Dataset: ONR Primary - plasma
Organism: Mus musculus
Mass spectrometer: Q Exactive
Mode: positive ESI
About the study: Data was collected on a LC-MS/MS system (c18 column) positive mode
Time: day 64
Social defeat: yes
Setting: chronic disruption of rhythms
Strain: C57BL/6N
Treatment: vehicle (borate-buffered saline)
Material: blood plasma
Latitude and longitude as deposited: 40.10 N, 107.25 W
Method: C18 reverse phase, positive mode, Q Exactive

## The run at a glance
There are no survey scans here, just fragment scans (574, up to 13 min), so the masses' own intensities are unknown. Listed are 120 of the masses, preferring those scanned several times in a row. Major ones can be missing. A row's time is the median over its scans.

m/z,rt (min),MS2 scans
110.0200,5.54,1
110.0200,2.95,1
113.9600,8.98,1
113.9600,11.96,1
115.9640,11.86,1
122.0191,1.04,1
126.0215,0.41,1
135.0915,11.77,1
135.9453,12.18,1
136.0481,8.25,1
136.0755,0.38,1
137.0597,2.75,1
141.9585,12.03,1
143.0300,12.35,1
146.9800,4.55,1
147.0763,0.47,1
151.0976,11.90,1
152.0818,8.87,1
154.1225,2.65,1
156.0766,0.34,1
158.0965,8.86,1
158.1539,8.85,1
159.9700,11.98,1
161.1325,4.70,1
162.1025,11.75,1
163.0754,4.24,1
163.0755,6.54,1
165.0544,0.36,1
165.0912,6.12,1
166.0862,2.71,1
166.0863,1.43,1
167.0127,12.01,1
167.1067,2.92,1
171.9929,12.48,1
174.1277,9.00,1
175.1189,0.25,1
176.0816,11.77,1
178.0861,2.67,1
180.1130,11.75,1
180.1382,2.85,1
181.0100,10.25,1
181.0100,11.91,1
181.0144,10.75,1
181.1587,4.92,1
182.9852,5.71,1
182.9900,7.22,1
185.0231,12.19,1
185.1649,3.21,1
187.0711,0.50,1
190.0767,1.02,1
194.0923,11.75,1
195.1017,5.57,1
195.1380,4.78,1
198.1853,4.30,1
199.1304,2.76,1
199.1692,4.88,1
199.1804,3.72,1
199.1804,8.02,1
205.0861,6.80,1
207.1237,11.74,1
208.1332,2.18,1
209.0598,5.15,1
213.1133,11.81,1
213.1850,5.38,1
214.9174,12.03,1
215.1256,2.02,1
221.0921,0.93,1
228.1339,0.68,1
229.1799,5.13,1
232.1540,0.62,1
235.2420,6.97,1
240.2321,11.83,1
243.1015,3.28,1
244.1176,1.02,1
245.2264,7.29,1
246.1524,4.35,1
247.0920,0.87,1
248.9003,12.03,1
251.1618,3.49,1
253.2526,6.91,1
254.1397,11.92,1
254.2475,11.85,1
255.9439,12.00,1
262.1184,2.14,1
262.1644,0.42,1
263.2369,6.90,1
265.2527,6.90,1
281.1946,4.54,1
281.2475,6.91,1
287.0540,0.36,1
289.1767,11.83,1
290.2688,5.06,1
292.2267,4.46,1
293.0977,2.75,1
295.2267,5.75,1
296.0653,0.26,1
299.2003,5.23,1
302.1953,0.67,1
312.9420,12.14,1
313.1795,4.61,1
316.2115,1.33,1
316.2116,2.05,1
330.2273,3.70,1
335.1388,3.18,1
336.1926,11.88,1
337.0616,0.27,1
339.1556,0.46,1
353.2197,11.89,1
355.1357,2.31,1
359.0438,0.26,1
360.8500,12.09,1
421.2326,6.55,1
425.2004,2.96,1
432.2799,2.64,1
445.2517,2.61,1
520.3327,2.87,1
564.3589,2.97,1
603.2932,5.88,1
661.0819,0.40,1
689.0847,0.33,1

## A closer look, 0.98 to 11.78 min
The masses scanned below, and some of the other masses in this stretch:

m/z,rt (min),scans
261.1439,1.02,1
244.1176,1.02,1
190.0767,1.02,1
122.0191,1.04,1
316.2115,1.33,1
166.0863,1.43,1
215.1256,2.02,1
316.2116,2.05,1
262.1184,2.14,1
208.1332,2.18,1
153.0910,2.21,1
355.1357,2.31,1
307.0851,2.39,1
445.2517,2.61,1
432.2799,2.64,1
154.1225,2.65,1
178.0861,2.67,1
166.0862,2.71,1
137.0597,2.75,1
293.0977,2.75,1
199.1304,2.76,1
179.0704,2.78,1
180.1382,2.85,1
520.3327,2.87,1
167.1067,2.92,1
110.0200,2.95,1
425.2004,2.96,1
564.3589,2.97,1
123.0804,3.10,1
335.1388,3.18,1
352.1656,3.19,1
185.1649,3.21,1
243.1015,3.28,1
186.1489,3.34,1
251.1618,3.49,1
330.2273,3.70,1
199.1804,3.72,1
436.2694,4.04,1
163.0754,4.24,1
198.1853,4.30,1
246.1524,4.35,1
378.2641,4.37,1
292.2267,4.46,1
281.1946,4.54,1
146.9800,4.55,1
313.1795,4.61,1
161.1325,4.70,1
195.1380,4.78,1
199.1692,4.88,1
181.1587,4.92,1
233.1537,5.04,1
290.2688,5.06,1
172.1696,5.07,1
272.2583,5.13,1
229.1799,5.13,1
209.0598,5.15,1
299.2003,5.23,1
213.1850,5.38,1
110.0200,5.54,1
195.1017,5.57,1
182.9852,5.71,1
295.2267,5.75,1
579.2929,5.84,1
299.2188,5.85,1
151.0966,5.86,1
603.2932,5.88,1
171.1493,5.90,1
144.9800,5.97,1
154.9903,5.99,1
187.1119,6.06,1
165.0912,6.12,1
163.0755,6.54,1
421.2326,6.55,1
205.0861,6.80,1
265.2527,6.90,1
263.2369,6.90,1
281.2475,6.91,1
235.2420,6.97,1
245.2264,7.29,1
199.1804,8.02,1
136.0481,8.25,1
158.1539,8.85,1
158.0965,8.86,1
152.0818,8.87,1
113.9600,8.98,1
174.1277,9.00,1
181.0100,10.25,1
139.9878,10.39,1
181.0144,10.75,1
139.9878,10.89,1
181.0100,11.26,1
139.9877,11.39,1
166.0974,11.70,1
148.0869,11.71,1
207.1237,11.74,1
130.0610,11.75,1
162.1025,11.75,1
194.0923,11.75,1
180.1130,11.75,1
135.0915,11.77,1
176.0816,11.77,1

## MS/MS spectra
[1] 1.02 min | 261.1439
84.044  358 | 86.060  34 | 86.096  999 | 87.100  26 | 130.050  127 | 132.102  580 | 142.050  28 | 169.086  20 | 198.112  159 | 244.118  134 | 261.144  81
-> C11H20N2O5, seen as [M+H]+. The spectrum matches gamma-Glutamylleucine, OC(=O)C(N)CCC(O)=NC(CC(C)C)C(=O)O (MSI level 2). No standard was run, so an isomer is possible.
Assigned peaks:
84.044 = C4H6NO+
86.060 = C4H8NO+
86.096 = C5H12N+
130.050 = C5H8NO3+
132.102 = C6H14NO2+
142.050 = C6H8NO3+
169.086 = C9H13O3+ (C2H8N2O2 lost)
198.112 = C10H16NO3+ (CH5NO2 lost)
244.118 = C11H18NO5+ (NH3 lost)
261.144 = precursor

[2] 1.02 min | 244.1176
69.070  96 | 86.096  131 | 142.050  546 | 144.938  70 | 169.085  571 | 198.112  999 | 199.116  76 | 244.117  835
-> Elutes with scan 1, and together they fit one molecule, C11H20N2O5, as [M+H]+ there and [M+H-NH3]+ here. So this ion is probably C11H18NO5+.
Assigned peaks:
69.070 = C5H9+
86.096 = C5H12N+
142.050 = C6H8NO3+
169.085 = C9H13O3+ (C2H5NO2 lost)
198.112 = C10H16NO3+ (CH2O2 lost)
244.117 = precursor
Structure candidates for C11H17NO5 [M+H]+, most likely first:
CC(C)CC(C(=O)O)N1CC(C(=O)O)CC1=O (0.37)
CCC(C)C(C(=O)O)N1CC(C(=O)O)CC1=O (0.05)
not listed (0.58)

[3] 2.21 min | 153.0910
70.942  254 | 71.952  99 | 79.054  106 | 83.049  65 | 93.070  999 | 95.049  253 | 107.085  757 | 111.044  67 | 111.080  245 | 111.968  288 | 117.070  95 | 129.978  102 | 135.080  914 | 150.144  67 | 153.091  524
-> Ion formula C9H13O2+; adduct and structure open. (p = 1.00).
Assigned peaks:
79.054 = C6H7+ (C3H6O2 lost)
83.049 = C5H7O+ (C4H6O lost)
93.070 = C7H9+ (C2H4O2 lost)
95.049 = C6H7O+ (C3H6O lost)
107.085 = C8H11+ (CH2O2 lost)
111.044 = C6H7O2+ (C3H6 lost)
111.080 = C7H11O+ (C2H2O lost)
117.070 = C9H9+ (2 H2O lost)
135.080 = C9H11O+ (H2O lost)
153.091 = precursor

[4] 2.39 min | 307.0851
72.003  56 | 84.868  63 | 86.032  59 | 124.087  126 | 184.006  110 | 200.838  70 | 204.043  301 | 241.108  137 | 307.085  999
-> Likely formula C13H14N4O3S ([M+H]+, ion C13H15N4O3S+). (p = 0.93).
Assigned peaks:
124.087 = C6H10N3+
184.006 = C7H6NO3S+
204.043 = C6H10N3O3S+
241.108 = C13H13N4O+ (H2O2S lost)
307.085 = precursor
Structure candidates for C13H14N4O3S [M+H]+, most likely first:
Cc1cc(C)nc(NS(=O)(=O)c2ccc(NC=O)cc2)n1 (0.45)
formylsulfamethin, Cc1cc(NS(=O)(=O)c2ccc(NC=O)cc2)nc(C)n1 (0.11)
C=Nc1ccc(S(=O)(=O)Nc2nc(C)cc(C)n2)cc1O (in silico) (0.03)
not listed (0.41)

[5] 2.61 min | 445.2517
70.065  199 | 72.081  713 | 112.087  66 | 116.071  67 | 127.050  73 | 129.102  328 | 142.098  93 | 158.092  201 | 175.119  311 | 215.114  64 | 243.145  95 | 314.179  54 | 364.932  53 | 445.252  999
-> Likely formula C17H32N8O6 ([M+H]+, ion C17H33N8O6+). (p = 0.93).
Assigned peaks:
70.065 = C4H8N+
72.081 = C4H10N+
112.087 = C5H10N3+
116.071 = C5H10NO2+
127.050 = C5H7N2O2+
129.102 = C6H13N2O+
142.098 = C6H12N3O+
158.092 = C6H12N3O2+
175.119 = C6H15N4O2+
215.114 = C8H15N4O3+
243.145 = C10H19N4O3+
314.179 = C8H24N7O6+
445.252 = precursor

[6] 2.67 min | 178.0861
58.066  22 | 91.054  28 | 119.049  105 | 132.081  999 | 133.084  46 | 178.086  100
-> Likely formula C10H11NO2 ([M+H]+, ion C10H12NO2+). (p = 0.95).
Assigned peaks:
119.049 = C8H7O+ (C2H5NO lost)
132.081 = C9H10N+ (CH2O2 lost)
178.086 = precursor
Structure candidates for C10H11NO2 [M+H]+, most likely first:
1,2,3,4-Tetrahydroisoquinoline-3-carboxylic acid, O=C(O)C1Cc2ccccc2CN1 (0.12)
O=C(O)C1NCCc2ccccc21 (0.03)
not listed (0.85)

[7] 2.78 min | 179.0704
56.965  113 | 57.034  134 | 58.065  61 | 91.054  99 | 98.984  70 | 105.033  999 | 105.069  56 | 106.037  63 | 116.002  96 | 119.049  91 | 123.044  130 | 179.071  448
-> Ion formula C10H11O3+; adduct and structure open. (p = 1.00).
Assigned peaks:
57.034 = C3H5O+
91.054 = C7H7+ (C3H4O3 lost)
105.033 = C7H5O+ (C3H6O2 lost)
105.069 = C8H9+ (C2H2O3 lost)
119.049 = C8H7O+ (C2H4O2 lost)
123.044 = C7H7O2+ (C3H4O lost)
179.071 = precursor
Structure candidates, most likely first:
oxiran-2-ylmethyl benzoate, O=C(OCC1CO1)c1ccccc1 as [M+H]+ (0.08)
2,3-dihydroxypropyl benzoate, O=C(OCC(O)CO)c1ccccc1 as [M+H-H2O]+ (0.05)
O=C(OCC=CO)c1ccccc1 as [M+H]+ (in silico) (0.03)
not listed (0.84)

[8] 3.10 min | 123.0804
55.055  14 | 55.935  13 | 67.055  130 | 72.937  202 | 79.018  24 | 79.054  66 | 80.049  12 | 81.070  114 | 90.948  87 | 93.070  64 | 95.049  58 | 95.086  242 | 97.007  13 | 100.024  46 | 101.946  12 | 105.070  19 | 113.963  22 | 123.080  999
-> Ion formula C8H11O+; adduct and structure open. (p = 1.00).
Assigned peaks:
55.055 = C4H7+ (C4H4O lost)
67.055 = C5H7+ (C3H4O lost)
79.018 = C5H3O+ (C3H8 lost)
79.054 = C6H7+ (C2H4O lost)
81.070 = C6H9+ (C2H2O lost)
93.070 = C7H9+ (CH2O lost)
95.049 = C6H7O+ (C2H4 lost)
95.086 = C7H11+ (CO lost)
105.070 = C8H9+ (H2O lost)
123.080 = precursor

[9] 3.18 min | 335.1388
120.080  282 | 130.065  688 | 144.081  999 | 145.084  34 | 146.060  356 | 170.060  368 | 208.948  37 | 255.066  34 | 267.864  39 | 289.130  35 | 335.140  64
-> Ion formula C20H19N2O3+; adduct and structure open. (p = 0.99).
Assigned peaks:
120.080 = C8H10N+
130.065 = C9H8N+
144.081 = C10H10N+
146.060 = C9H8NO+
170.060 = C11H8NO+
335.140 = precursor

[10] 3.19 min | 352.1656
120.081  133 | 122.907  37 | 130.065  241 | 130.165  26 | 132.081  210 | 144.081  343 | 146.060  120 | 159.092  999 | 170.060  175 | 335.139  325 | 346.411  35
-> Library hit: Trp-Phe; C20H21N3O3; [M+H]+; NC(Cc1c[nH]c2ccccc12)C(=O)NC(Cc1ccccc1)C(=O)O.
Assigned peaks:
120.081 = C8H10N+ phenylalanine immonium
130.065 = C9H8N+ indolylmethyl (quinolinium)
132.081 = C9H10N+ (piece *Cc1c[nH]c2ccccc12)
144.081 = C10H10N+
146.060 = C9H8NO+
159.092 = C10H11N2+ tryptophan immonium
170.060 = C11H8NO+
335.139 = C20H19N2O3+ (NH3 lost)

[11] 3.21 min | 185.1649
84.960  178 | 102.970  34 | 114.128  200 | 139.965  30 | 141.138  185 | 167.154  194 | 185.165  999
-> Best ion formula, uncertain: C10H21N2O+. (p = 0.76).
Assigned peaks:
114.128 = C7H16N+ (C3H5NO lost)
141.138 = C8H17N2+ (C2H4O lost)
167.154 = C10H19N2+ (H2O lost)
185.165 = precursor

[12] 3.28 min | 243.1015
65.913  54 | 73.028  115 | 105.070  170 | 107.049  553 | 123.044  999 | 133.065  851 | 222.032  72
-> Ion formula C15H15O3+; adduct and structure open. (p = 1.00).
Assigned peaks:
73.028 = C3H5O2+
105.070 = C8H9+
107.049 = C7H7O+
123.044 = C7H7O2+
133.065 = C9H9O+

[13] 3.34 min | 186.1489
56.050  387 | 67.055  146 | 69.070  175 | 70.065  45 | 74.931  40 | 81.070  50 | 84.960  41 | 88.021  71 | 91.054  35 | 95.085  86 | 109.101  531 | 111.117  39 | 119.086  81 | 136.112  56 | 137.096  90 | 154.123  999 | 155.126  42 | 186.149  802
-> Likely formula C10H19NO2 ([M+H]+, ion C10H20NO2+). (p = 0.94).
Assigned peaks:
56.050 = C3H6N+
67.055 = C5H7+
69.070 = C5H9+
70.065 = C4H8N+
81.070 = C6H9+
95.085 = C7H11+ (C3H9NO2 lost)
109.101 = C8H13+ (C2H7NO2 lost)
119.086 = C9H11+
136.112 = C9H14N+
137.096 = C9H13O+
154.123 = C9H16NO+ (CH4O lost)
186.149 = precursor
Structure candidates for C10H19NO2 [M+H]+, most likely first:
methyl 2-[1-(aminomethyl)cyclohexyl]acetate, COC(=O)CC1(CN)CCCCC1 (0.50)
not listed (0.50)

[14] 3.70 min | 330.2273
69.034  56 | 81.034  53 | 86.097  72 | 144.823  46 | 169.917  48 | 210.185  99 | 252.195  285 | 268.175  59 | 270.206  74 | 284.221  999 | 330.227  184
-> Likely formula C17H31NO5 ([M+H]+, ion C17H32NO5+). (p = 0.96).
Assigned peaks:
69.034 = C4H5O+
81.034 = C5H5O+
86.097 = C5H12N+
210.185 = C13H24NO+
252.195 = C15H26NO2+ (C2H6O3 lost)
270.206 = C15H28NO3+ (C2H4O2 lost)
284.221 = C16H30NO3+ (CH2O2 lost)
330.227 = precursor
Structure candidates for C17H31NO5 [M+H]+, most likely first:
2-[(10-methoxy-10-oxodecanoyl)amino]-4-methylpentanoic acid, COC(=O)CCCCCCCCC(=O)NC(CC(C)C)C(=O)O (0.11)
CCC(C)C(NC(=O)CCCCCCCCC(=O)OC)C(=O)O (in silico) (0.05)
not listed (0.84)

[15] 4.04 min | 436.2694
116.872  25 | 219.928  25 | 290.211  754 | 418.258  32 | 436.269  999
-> Ion formula C24H38NO6+; adduct and structure open. (p = 0.93).
Assigned peaks:
290.211 = C18H28NO2+
418.258 = C24H36NO5+ (H2O lost)
436.269 = precursor

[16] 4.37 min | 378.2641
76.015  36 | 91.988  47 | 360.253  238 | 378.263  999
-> Ion formula C22H36NO4+; adduct and structure open. (p = 0.95).
Assigned peaks:
360.253 = C22H34NO3+ (H2O lost)
378.263 = precursor
Structure candidates for C22H35NO4 [M+H]+, most likely first:
CCN1CC2(C)CCC(O)C34C1C(CC23)C12CCC(CC14)C(O)(CO)C2O (0.11)
not listed (0.89)

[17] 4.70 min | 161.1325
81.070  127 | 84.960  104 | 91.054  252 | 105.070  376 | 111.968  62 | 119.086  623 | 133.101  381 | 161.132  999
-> Ion formula C12H17+; adduct and structure open. (p = 1.00).
Assigned peaks:
81.070 = C6H9+ (C6H8 lost)
91.054 = C7H7+ (C5H10 lost)
105.070 = C8H9+ (C4H8 lost)
119.086 = C9H11+ (C3H6 lost)
133.101 = C10H13+ (C2H4 lost)
161.132 = precursor

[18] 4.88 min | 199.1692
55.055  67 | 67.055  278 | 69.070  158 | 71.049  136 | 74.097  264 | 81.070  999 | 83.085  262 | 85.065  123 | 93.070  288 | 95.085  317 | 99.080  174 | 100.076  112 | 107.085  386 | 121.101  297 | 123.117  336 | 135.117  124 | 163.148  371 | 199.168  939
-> Ion formula C12H23O2+; adduct and structure open. (p = 1.00).
Assigned peaks:
55.055 = C4H7+
67.055 = C5H7+
69.070 = C5H9+
71.049 = C4H7O+
81.070 = C6H9+
83.085 = C6H11+
85.065 = C5H9O+
93.070 = C7H9+
95.085 = C7H11+
99.080 = C6H11O+
107.085 = C8H11+
121.101 = C9H13+
123.117 = C9H15+ (C3H8O2 lost)
135.117 = C10H15+
163.148 = C12H19+ (2 H2O lost)
199.168 = precursor

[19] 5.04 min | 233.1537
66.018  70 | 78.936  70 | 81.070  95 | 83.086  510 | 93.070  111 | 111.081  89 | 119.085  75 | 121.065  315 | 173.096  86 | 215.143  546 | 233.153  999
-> Ion formula C15H21O2+; adduct and structure open. (p = 1.00).
Assigned peaks:
81.070 = C6H9+
83.086 = C6H11+
93.070 = C7H9+
111.081 = C7H11O+
119.085 = C9H11+
121.065 = C8H9O+
173.096 = C12H13O+ (C3H8O lost)
215.143 = C15H19O+ (H2O lost)
233.153 = precursor

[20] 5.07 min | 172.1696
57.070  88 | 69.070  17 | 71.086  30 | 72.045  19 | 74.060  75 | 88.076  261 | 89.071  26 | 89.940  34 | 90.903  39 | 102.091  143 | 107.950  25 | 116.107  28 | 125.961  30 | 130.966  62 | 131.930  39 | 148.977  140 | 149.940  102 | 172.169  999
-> Likely formula C10H21NO ([M+H]+, ion C10H22NO+). (p = 0.98).
Assigned peaks:
57.070 = C4H9+
69.070 = C5H9+
71.086 = C5H11+
72.045 = C3H6NO+
74.060 = C3H8NO+ (C7H14 lost)
88.076 = C4H10NO+ (C6H12 lost)
102.091 = C5H12NO+ (C5H10 lost)
116.107 = C6H14NO+ (C4H8 lost)
172.169 = precursor
Structure candidates for C10H21NO [M+H]+, most likely first:
Decanamide, CCCCCCCCCC(N)=O (0.48)
not listed (0.52)

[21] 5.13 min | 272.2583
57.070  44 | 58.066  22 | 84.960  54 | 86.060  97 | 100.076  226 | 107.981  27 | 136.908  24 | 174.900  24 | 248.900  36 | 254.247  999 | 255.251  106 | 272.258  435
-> Likely formula C16H33NO2 ([M+H]+, ion C16H34NO2+). (p = 0.81).
Assigned peaks:
57.070 = C4H9+
86.060 = C4H8NO+
100.076 = C5H10NO+
254.247 = C16H32NO+ (H2O lost)
272.258 = precursor
Structure candidates for C16H33NO2 [M+H]+, most likely first:
CCCCCCCCCCCCN1CCOC(O)C1 (in silico) (0.11)
not listed (0.89)

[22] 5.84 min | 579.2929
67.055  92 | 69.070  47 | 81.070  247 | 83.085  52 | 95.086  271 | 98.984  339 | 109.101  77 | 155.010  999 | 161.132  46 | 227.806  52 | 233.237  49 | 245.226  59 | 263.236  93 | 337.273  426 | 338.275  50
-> Best ion formula, uncertain: C27H48O11P+. (p = 0.81). Likely class: Glycerophospholipids.
Assigned peaks:
67.055 = C5H7+
69.070 = C5H9+
81.070 = C6H9+
83.085 = C6H11+
95.086 = C7H11+
98.984 = H4O4P+
109.101 = C8H13+
155.010 = C3H8O5P+
161.132 = C12H17+
245.226 = C18H29+
263.236 = C18H31O+
337.273 = C21H37O3+

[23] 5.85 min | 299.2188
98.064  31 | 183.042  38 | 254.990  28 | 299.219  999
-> Ion formula C15H32NaO4+; adduct and structure open. This ion alone may not settle the call.

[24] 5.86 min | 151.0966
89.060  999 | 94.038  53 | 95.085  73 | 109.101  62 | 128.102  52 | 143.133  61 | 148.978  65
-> [M+H]+ of C6H14O4, probably Triethylene glycol, OCCOCCOCCO. (p = 0.79).
Assigned peaks:
89.060 = C4H9O2+ (piece *CCOCCO)
Structure candidates for C6H14O4 [M+H]+, most likely first:
Triethylene glycol, OCCOCCOCCO (0.79)
not listed (0.21)

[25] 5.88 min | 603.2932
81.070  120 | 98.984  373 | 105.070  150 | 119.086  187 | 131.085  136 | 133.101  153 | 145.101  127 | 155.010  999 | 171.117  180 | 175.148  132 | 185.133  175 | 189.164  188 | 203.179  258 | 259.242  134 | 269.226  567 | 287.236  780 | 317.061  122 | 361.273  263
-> Best ion formula, uncertain: C29H48O11P+. (p = 0.69).
Assigned peaks:
81.070 = C6H9+
98.984 = H4O4P+
105.070 = C8H9+
119.086 = C9H11+
131.085 = C10H11+
133.101 = C10H13+
145.101 = C11H13+
155.010 = C3H8O5P+
171.117 = C13H15+
175.148 = C13H19+
185.133 = C14H17+
189.164 = C14H21+
203.179 = C15H23+
259.242 = C19H31+
269.226 = C20H29+
287.236 = C20H31O+
361.273 = C23H37O3+

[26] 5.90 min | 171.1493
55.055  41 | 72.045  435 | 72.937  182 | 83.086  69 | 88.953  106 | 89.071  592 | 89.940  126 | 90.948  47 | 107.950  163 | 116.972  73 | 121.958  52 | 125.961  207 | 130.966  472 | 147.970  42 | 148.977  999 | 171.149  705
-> Best ion formula, uncertain: C9H19N2O+. Much of the strong signal is not assigned to this ion.

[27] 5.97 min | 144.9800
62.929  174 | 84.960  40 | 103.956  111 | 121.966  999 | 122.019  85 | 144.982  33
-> Likely inorganic or metal-containing ion. (p = 0.80)

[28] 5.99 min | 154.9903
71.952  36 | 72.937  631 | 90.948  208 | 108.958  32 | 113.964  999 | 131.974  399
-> Likely inorganic or metal-containing ion. (p = 0.80)

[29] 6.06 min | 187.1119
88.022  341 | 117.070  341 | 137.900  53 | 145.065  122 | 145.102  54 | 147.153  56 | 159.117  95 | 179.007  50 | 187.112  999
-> Likely formula C13H14O ([M+H]+, ion C13H15O+). A better scan would help confirm this. (p = 0.77).
Assigned peaks:
117.070 = C9H9+ (C4H6O lost)
145.065 = C10H9O+ (C3H6 lost)
145.102 = C11H13+ (C2H2O lost)
159.117 = C12H15+ (CO lost)
187.112 = precursor

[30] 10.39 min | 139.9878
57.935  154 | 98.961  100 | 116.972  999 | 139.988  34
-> Likely inorganic or metal-containing ion. (p = 0.80)

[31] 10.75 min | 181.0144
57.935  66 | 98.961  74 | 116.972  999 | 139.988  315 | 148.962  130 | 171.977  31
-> Likely inorganic or metal-containing ion. (p = 0.80)

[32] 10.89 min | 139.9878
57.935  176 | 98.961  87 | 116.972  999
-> Likely inorganic or metal-containing ion. (p = 0.80)

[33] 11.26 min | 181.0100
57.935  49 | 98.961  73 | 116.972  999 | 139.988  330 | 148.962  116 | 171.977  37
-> Likely inorganic or metal-containing ion. (p = 0.80)

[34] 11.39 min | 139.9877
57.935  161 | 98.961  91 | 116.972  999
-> Likely inorganic or metal-containing ion. (p = 0.80)

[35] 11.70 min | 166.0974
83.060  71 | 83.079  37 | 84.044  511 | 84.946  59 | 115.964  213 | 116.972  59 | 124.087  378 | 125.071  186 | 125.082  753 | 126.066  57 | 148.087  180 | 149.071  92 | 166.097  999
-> Ion formula C8H12N3O+; adduct and structure open. (p = 1.00).
Assigned peaks:
83.060 = C4H7N2+ (C4H5NO lost)
84.044 = C4H6NO+ (C4H6N2 lost)
124.087 = C6H10N3+ (C2H2O lost)
125.071 = C6H9N2O+ (C2H3N lost)
126.066 = C5H8N3O+ (C3H4 lost)
148.087 = C8H10N3+ (H2O lost)
149.071 = C8H9N2O+ (NH3 lost)
166.097 = precursor

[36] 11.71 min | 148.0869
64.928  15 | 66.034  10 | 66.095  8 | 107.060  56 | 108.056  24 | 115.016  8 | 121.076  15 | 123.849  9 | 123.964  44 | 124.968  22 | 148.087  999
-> Ion formula C8H10N3+; adduct and structure open.

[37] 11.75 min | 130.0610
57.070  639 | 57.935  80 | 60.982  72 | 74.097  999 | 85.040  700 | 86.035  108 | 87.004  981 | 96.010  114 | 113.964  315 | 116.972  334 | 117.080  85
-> Best ion formula, uncertain: C4H8N3O2+. A better scan would help confirm this.

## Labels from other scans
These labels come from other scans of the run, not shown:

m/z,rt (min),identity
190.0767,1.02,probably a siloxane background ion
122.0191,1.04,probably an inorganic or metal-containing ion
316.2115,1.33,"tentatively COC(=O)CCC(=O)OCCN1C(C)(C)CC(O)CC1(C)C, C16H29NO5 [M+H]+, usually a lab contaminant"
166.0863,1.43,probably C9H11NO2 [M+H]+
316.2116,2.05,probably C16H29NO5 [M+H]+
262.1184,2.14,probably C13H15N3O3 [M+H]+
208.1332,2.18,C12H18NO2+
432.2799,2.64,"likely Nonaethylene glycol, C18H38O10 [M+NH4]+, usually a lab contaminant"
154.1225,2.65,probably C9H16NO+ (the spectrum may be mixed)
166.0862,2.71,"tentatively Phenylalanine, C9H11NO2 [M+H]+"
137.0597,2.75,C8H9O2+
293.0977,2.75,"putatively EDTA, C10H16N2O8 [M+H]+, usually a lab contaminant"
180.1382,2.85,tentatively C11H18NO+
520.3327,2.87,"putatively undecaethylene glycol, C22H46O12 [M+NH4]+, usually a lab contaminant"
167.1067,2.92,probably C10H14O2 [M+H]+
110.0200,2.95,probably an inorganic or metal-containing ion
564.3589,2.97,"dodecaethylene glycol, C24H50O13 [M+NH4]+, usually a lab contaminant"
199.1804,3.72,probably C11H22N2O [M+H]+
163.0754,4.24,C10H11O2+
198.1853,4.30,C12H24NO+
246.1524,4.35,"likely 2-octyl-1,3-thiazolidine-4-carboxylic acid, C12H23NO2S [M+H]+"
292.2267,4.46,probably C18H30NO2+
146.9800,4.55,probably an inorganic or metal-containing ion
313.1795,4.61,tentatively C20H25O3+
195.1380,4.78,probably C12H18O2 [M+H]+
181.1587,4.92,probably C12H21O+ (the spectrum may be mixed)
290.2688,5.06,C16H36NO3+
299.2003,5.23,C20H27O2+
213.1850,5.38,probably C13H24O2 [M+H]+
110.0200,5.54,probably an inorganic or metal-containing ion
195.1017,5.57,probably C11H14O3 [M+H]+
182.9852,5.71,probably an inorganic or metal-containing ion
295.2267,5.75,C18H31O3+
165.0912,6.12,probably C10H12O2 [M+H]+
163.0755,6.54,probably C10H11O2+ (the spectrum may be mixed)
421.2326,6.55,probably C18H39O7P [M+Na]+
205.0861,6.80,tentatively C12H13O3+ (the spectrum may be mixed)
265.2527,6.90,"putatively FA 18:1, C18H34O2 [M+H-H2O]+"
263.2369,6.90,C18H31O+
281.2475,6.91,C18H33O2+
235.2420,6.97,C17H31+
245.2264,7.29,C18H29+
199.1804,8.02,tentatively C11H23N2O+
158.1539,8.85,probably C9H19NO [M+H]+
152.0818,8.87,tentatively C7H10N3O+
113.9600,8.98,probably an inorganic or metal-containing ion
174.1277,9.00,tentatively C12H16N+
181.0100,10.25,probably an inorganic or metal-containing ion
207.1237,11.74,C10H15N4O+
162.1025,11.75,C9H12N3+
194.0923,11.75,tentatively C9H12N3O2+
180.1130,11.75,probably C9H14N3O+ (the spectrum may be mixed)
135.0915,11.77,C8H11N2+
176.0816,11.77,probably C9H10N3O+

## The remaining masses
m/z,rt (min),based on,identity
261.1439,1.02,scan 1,"putatively gamma-Glutamylleucine or an isomer, C11H20N2O5 [M+H]+"
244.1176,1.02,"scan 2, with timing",probably [M+H-NH3]+ of the molecule that gives 261.1439 (putatively gamma-Glutamylleucine or an isomer)
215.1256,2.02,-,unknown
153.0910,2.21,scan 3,C9H13O2+
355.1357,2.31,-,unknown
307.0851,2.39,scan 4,probably C13H14N4O3S [M+H]+
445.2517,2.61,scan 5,probably C17H32N8O6 [M+H]+
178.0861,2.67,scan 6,probably C10H11NO2 [M+H]+
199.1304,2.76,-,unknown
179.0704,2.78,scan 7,C10H11O3+
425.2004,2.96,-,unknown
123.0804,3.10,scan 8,C8H11O+
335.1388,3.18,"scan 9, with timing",probably [M+H-NH3]+ of the molecule that gives 352.1656 (putatively Trp-Phe)
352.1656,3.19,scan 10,"putatively Trp-Phe, C20H21N3O3 [M+H]+"
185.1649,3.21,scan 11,tentatively C10H21N2O+
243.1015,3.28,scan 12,C15H15O3+
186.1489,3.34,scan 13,probably C10H19NO2 [M+H]+
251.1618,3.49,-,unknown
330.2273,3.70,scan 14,probably C17H31NO5 [M+H]+
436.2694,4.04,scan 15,C24H38NO6+
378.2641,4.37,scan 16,C22H36NO4+
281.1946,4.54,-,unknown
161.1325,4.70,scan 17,C12H17+
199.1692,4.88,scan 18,C12H23O2+
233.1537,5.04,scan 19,C15H21O2+
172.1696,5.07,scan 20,probably C10H21NO [M+H]+
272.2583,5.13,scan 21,probably C16H33NO2 [M+H]+
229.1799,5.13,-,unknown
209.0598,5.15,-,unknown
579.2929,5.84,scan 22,tentatively C27H48O11P+
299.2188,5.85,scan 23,probably C15H32NaO4+
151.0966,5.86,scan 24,"likely Triethylene glycol, C6H14O4 [M+H]+, usually a lab contaminant"
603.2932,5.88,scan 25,tentatively C29H48O11P+
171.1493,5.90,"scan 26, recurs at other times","tentatively C9H19N2O+ (the spectrum may be mixed) (perhaps background, or a peak's tail)"
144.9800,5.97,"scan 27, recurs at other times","probably an inorganic or metal-containing ion (perhaps background, or a peak's tail)"
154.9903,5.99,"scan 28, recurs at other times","probably an inorganic or metal-containing ion (perhaps background, or a peak's tail)"
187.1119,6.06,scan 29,probably C13H14O [M+H]+
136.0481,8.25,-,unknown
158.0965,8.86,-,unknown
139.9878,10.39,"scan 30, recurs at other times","probably an inorganic or metal-containing ion (perhaps background, or a peak's tail)"
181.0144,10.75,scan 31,probably an inorganic or metal-containing ion
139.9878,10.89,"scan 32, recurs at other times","probably an inorganic or metal-containing ion (perhaps background, or a peak's tail)"
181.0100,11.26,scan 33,probably an inorganic or metal-containing ion
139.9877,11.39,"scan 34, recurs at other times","probably an inorganic or metal-containing ion (perhaps background, or a peak's tail)"
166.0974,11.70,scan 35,C8H12N3O+
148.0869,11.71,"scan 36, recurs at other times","probably C8H10N3+ (perhaps background, or a peak's tail)"
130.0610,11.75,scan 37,tentatively C4H8N3O2+

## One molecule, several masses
- At 1.02 min, 2 masses probably come from one molecule, putatively gamma-Glutamylleucine or an isomer (C11H20N2O5): 261.1439 [M+H]+ and 244.1176 [M+H-NH3]+.
- At 3.19 min, 2 masses probably come from one molecule, putatively Trp-Phe (C20H21N3O3): 352.1656 [M+H]+ and 335.1388 [M+H-NH3]+.